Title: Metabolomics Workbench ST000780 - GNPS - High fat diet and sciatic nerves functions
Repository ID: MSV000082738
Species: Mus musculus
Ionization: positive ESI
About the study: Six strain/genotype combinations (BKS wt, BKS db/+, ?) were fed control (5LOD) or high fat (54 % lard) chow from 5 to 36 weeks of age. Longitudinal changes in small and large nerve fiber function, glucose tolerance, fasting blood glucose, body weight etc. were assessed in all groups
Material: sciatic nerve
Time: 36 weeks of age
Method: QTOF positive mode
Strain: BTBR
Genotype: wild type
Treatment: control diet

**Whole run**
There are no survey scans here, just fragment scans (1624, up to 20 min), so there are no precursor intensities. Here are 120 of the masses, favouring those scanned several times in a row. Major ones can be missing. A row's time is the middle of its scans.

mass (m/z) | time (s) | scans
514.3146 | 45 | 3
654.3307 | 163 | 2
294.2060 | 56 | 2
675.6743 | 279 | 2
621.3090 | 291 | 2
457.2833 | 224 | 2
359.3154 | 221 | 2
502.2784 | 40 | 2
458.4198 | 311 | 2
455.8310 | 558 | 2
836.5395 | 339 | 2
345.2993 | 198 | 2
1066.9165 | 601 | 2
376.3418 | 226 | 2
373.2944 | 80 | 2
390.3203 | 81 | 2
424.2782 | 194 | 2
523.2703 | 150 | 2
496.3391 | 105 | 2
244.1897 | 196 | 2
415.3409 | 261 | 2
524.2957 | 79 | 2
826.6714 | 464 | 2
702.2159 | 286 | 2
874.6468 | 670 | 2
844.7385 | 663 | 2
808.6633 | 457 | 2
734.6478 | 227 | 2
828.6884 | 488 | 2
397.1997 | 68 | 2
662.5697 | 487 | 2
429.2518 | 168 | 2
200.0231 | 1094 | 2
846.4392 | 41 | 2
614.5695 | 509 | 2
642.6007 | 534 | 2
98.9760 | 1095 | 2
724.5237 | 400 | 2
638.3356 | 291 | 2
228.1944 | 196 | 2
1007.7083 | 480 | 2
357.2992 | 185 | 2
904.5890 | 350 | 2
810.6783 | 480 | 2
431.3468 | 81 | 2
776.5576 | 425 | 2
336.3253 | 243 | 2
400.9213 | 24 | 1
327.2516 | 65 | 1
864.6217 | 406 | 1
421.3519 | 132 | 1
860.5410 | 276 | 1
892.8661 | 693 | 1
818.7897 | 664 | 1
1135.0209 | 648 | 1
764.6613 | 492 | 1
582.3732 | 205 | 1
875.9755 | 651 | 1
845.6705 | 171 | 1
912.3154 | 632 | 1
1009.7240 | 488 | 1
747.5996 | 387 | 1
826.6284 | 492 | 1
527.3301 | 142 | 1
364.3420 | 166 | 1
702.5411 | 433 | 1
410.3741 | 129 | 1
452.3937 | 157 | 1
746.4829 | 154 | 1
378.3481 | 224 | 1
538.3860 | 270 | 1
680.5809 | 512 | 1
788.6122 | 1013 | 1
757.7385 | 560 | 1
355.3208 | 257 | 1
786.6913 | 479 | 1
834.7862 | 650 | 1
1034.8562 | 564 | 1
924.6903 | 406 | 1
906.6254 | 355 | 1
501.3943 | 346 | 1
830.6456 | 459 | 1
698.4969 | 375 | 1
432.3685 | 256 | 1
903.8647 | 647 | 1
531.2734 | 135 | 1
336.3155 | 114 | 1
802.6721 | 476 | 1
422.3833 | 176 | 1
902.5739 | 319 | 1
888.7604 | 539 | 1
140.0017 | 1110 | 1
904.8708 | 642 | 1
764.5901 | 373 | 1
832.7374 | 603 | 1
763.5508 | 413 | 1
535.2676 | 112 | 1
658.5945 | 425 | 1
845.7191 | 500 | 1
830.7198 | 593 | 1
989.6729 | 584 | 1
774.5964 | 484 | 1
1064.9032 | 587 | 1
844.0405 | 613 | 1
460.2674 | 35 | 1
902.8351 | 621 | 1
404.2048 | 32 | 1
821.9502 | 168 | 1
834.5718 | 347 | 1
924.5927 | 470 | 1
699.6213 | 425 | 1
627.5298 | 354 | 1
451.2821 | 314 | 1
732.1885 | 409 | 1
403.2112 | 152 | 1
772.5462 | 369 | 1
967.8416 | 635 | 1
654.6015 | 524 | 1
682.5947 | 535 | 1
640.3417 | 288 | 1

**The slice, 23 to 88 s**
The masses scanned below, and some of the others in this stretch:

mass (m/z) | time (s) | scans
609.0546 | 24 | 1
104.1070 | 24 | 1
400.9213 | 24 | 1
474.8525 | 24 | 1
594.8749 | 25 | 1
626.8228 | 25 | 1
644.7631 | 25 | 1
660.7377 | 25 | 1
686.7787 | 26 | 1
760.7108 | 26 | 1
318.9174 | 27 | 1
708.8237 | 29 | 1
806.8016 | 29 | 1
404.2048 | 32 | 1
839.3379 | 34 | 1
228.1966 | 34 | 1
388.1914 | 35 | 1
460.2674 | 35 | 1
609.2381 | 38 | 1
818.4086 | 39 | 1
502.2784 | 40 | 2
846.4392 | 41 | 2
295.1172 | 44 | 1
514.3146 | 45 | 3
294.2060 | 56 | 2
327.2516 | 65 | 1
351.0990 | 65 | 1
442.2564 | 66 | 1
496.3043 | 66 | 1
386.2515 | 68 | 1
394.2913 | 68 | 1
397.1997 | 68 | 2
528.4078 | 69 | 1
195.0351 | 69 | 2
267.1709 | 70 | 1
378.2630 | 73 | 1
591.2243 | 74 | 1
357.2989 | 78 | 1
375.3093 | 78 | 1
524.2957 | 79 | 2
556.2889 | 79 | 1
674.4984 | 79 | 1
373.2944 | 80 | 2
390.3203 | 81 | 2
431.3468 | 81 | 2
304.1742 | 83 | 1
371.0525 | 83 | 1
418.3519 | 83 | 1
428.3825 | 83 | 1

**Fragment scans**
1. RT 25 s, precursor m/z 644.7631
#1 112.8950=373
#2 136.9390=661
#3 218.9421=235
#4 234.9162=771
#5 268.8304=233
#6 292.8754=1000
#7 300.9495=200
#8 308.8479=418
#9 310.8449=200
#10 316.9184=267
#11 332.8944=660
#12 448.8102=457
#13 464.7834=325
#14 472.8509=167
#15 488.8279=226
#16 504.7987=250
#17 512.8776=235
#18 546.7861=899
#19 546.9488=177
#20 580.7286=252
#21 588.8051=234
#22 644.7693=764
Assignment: Reads as inorganic or metal-containing ion. (p = 0.80)

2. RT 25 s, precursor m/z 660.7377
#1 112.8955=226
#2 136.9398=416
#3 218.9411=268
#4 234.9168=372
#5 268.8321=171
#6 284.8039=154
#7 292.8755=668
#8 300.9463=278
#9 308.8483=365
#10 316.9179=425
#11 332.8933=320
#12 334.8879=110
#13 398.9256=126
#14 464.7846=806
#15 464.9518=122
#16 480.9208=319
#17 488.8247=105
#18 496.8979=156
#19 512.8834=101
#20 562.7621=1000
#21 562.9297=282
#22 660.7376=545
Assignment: Reads as inorganic or metal-containing ion. (p = 0.80)

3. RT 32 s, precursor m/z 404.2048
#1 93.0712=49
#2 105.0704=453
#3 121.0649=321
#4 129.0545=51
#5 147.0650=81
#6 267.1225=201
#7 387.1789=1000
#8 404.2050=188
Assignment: Likely formula C22H26O6 ([M+NH4]+, ion C22H30NO6+). (p = 0.99).
Possible structures for C22H26O6 [M+NH4]+ (probability):
  Cc1ccc(C2OC3COC(c4ccc(C)cc4)OC3C(C(O)CO)O2)cc1 0.47
  Cc1cccc(C2OC3COC(c4cccc(C)c4)OC3C(C(O)CO)O2)c1 0.06
  Cc1ccccc1C1OC2COC(c3ccccc3C)OC2C(C(O)CO)O1 0.05
  Cc1ccc(C2OCC(C3OC(c4ccc(C)cc4)OC3C(O)CO)O2)cc1 0.04
  other 0.38
Annotated peaks:
  404.2050 C22H30NO6+ (precursor)
  387.1789 C22H27O6+
  267.1225 C14H19O5+
  147.0650 C6H11O4+
  129.0545 C6H9O3+
  121.0649 C8H9O+
  105.0704 C8H9+

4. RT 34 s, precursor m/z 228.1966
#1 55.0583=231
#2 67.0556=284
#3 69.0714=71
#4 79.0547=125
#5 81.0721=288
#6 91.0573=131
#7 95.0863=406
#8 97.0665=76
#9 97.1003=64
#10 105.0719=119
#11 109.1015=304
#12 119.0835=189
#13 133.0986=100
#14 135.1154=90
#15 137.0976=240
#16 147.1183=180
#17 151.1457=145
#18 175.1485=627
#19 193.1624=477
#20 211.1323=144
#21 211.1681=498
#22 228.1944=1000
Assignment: Ion formula probably C13H26NO2+. This scan alone may not settle the call.

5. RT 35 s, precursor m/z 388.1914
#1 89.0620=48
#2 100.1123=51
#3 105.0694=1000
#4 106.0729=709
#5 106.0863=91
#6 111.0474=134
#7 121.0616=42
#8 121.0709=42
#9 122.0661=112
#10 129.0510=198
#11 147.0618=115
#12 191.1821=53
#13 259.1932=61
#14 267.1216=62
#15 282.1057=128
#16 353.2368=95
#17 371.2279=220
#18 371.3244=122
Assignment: Small ions: 106.0863 C4H12NO2+, 105.0694 C8H9+, 100.1123 C6H14N+.

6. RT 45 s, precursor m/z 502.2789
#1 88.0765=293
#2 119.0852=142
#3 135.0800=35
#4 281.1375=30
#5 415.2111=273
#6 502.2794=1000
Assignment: Ranked ion formulas (unconfirmed): C28H40NO7+, score 0.58. If C28H40NO7+: peaks explained: 415.2111 C24H31O6+, 281.1375 C15H21O5+, 135.0800 C9H11O+, 119.0852 C9H11+.

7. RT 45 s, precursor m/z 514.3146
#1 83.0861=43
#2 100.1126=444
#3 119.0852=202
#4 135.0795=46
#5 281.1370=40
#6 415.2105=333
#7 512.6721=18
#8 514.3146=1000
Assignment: Ranked ion formulas (unconfirmed): C30H44NO6+, score 0.61. If C30H44NO6+: fragments: 415.2105 C24H31O6+, 281.1370 C15H21O5+, 135.0795 C9H11O+, 119.0852 C9H11+, 100.1126 C6H14N+, 83.0861 C6H11+.

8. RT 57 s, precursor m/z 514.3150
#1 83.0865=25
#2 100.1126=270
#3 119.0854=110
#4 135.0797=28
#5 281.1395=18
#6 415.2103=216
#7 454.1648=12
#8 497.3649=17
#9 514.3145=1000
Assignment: Ranked ion formulas (unconfirmed): C30H44NO6+, score 0.64. If C30H44NO6+: assigned ions: 415.2103 C24H31O6+, 281.1395 C15H21O5+, 135.0797 C9H11O+, 119.0854 C9H11+, 100.1126 C6H14N+, 83.0865 C6H11+.

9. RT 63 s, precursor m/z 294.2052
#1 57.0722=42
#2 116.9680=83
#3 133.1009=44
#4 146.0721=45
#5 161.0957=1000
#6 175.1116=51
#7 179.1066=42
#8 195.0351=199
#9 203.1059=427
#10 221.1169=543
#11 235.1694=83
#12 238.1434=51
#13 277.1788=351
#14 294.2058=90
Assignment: The ion is C17H28NO3+. (p = 1.00).
Annotated peaks:
  294.2058 C17H28NO3+ (precursor)
  277.1788 C17H25O3+
  238.1434 C13H20NO3+
  235.1694 C15H23O2+
  221.1169 C13H17O3+
  179.1066 C11H15O2+
  175.1116 C12H15O+
  161.0957 C11H13O+
  133.1009 C10H13+

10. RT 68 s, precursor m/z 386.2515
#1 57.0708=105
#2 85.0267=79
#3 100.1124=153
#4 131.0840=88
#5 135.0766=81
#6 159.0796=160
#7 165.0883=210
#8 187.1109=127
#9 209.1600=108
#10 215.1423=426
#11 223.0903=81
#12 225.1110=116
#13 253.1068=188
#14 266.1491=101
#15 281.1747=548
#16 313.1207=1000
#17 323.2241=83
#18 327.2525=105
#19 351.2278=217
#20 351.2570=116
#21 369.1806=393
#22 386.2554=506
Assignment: Small ions: 100.1124 C6H14N+, 57.0708 C4H9+.

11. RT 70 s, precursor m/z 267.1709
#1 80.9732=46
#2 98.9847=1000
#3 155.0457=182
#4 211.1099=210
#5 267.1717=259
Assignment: Best structure, with high confidence: Tributyl phosphate, CCCCOP(=O)(OCCCC)OCCCC (C12H27O4P, [M+H]+). (p = 0.92). Likely class: Organic phosphoric acids and derivatives.
Possible structures for C12H27O4P [M+H]+ (probability):
  Tributyl phosphate, CCCCOP(=O)(OCCCC)OCCCC 0.92
  other 0.08
Annotated peaks:
  267.1717 C12H28O4P+ (precursor)
  211.1099 C8H20O4P+ (*OP(=O)(OCCCC)OCCCC)
  98.9847 H4O4P+
  80.9732 H2O3P+

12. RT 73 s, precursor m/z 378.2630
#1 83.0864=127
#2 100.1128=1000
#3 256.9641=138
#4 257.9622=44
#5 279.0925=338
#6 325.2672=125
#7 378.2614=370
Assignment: Likely formula C22H35NO4 ([M+H]+, ion C22H36NO4+). (p = 0.93). Likely class: Benzene and substituted derivatives.
Annotated peaks:
  378.2614 C22H36NO4+ (precursor)
  100.1128 C6H14N+
  83.0864 C6H11+

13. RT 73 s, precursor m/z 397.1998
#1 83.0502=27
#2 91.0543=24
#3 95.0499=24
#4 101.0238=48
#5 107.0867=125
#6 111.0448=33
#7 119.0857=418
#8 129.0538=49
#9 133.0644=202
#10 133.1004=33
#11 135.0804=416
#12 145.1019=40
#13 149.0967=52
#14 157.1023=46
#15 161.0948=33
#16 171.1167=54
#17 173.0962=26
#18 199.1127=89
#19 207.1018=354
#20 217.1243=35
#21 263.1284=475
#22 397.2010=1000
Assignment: Ion formula probably C24H29O5+. (p = 0.58).
Possible structures for C24H30O6 [M+H-H2O]+ (probability):
  Dimethyldibenzylidene sorbitol, Cc1ccc(C2OC3COC(c4ccc(C)c(C)c4)OC3C(C(O)CO)O2)cc1C 0.10
  Cc1cc(C)cc(C2OC3COC(c4cc(C)cc(C)c4)OC3C(C(O)CO)O2)c1 0.03
  other 0.87
Annotated peaks:
  397.2010 C24H29O5+ (precursor)
  263.1284 C15H19O4+
  207.1018 C12H15O3+
  199.1127 C14H15O+
  173.0962 C12H13O+
  171.1167 C13H15+
  157.1023 C12H13+
  149.0967 C10H13O+
  145.1019 C11H13+
  135.0804 C9H11O+
  133.1004 C10H13+
  133.0644 C9H9O+
  129.0538 C6H9O3+
  119.0857 C9H11+
  111.0448 C6H7O2+
  107.0867 C8H11+
  101.0238 C4H5O3+
  95.0499 C6H7O+
  91.0543 C7H7+
  83.0502 C5H7O+

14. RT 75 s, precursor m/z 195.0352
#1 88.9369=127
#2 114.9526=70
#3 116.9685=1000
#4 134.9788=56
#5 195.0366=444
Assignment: Reads as inorganic or metal-containing ion. (p = 0.80)

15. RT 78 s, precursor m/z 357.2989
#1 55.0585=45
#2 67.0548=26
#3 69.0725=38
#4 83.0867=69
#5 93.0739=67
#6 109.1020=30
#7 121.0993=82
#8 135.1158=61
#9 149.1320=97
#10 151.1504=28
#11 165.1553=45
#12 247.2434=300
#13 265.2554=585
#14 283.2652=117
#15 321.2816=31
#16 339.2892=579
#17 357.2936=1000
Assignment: C21H40O4, seen as [M+H]+: MG 18:1. (monoacylglycerol).
Annotated peaks:
  339.2892 C21H39O3+
  283.2652 C18H35O2+
  247.2434 C18H31+
  149.1320 C11H17+
  109.1020 C8H13+
  83.0867 C6H11+
  67.0548 C5H7+

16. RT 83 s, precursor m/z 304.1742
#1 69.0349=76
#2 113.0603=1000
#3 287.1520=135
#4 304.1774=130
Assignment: Tentatively C=C(C)C(=O)OCCOCCOCCOC(=O)C(=C)C or a related isomer (C14H22O6, [M+NH4]+). (p = 0.52). Likely class: Carboxylic acids and derivatives.
Possible structures for C14H22O6 [M+NH4]+ (probability):
  C=C(C)C(=O)OCCOCCOCCOC(=O)C(=C)C 0.47
  other 0.53
Annotated peaks:
  304.1774 C14H26NO6+ (precursor)
  113.0603 C6H9O2+

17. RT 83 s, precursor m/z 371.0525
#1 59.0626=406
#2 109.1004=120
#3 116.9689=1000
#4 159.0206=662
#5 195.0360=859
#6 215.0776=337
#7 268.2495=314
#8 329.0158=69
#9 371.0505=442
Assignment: Reads as metal adduct ion. This scan alone may not settle the call. (p = 0.71)

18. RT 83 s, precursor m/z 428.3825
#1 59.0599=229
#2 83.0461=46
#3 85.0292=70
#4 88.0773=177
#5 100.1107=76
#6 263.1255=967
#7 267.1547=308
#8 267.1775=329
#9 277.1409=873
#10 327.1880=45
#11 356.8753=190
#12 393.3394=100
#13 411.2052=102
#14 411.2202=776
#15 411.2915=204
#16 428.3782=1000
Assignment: Small ions: 85.0292 C4H5O2+, 59.0599 C2H7N2+.

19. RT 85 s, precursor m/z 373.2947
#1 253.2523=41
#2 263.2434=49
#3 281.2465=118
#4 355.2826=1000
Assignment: A weak lead: MG 18:1;O, C21H40O5, [M+H]+. (p = 0.66).
Annotated peaks:
  355.2826 C21H39O4+
  281.2465 C18H33O2+
  253.2523 C17H33O+

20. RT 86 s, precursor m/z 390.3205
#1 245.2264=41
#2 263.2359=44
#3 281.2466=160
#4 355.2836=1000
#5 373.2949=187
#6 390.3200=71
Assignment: Comes out with scan 19, and the two masses fit one molecule, C21H40O5, as [M+H]+ there and [M+NH4]+ here. The ion is then C21H44NO5+.
Annotated peaks:
  390.3200 C21H44NO5+ (precursor)
  373.2949 C21H41O5+
  355.2836 C21H39O4+
  281.2466 C18H33O2+
  263.2359 C18H31O+
  245.2264 C18H29+

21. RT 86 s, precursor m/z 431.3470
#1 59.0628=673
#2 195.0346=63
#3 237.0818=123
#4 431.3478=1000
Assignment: The ion is C23H47N2O5+. This ion alone may not settle the call.

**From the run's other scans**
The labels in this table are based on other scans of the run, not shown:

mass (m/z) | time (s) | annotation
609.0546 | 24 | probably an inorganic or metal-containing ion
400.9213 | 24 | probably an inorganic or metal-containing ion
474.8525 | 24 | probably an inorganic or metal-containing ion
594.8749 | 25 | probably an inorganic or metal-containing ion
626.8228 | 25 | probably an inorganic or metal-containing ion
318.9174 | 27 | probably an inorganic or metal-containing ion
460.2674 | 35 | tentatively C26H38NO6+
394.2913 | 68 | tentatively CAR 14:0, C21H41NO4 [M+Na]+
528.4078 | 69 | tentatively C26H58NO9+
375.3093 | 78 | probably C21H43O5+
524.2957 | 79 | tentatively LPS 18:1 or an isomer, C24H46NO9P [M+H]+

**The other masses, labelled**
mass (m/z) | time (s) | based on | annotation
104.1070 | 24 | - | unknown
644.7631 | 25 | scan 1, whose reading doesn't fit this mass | unknown
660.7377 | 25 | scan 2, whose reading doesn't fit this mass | unknown
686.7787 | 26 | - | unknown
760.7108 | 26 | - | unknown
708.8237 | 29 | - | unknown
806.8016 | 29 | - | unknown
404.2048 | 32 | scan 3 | probably C22H26O6 [M+NH4]+
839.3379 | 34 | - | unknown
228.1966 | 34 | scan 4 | tentatively C13H26NO2+
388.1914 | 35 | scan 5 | unknown
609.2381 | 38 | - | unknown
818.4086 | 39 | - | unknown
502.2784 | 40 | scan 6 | unknown
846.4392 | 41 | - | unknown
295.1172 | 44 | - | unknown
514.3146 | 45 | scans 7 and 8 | unknown
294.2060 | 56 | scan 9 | C17H28NO3+
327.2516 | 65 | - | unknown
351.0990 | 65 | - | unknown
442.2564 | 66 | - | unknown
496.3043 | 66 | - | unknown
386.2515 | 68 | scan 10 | unknown
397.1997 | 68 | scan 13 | tentatively C24H29O5+
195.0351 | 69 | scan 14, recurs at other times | probably an inorganic or metal-containing ion (perhaps background, or a peak's tail)
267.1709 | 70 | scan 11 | Tributyl phosphate, C12H27O4P [M+H]+, usually a lab contaminant
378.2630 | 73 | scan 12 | probably C22H35NO4 [M+H]+
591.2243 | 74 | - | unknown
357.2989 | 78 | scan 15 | putatively MG 18:1, C21H40O4 [M+H]+
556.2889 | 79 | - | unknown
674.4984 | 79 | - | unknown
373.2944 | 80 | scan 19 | tentatively MG 18:1;O, C21H40O5 [M+H]+
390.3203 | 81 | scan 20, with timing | probably [M+NH4]+ of the molecule that gives 373.2944 (tentatively MG 18:1;O)
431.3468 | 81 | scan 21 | probably C23H47N2O5+
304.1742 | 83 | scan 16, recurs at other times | tentatively C=C(C)C(=O)OCCOCCOCCOC(=O)C(=C)C or an isomer, C14H22O6 [M+NH4]+, usually a lab contaminant (perhaps background, or a peak's tail)
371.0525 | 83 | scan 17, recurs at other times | probably a metal adduct ion (perhaps background, or a peak's tail)
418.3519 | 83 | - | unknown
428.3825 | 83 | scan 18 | unknown

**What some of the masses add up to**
- At 80 s, 2 masses probably come from one molecule, tentatively MG 18:1;O (C21H40O5): 373.2944 [M+H]+ and 390.3203 [M+NH4]+.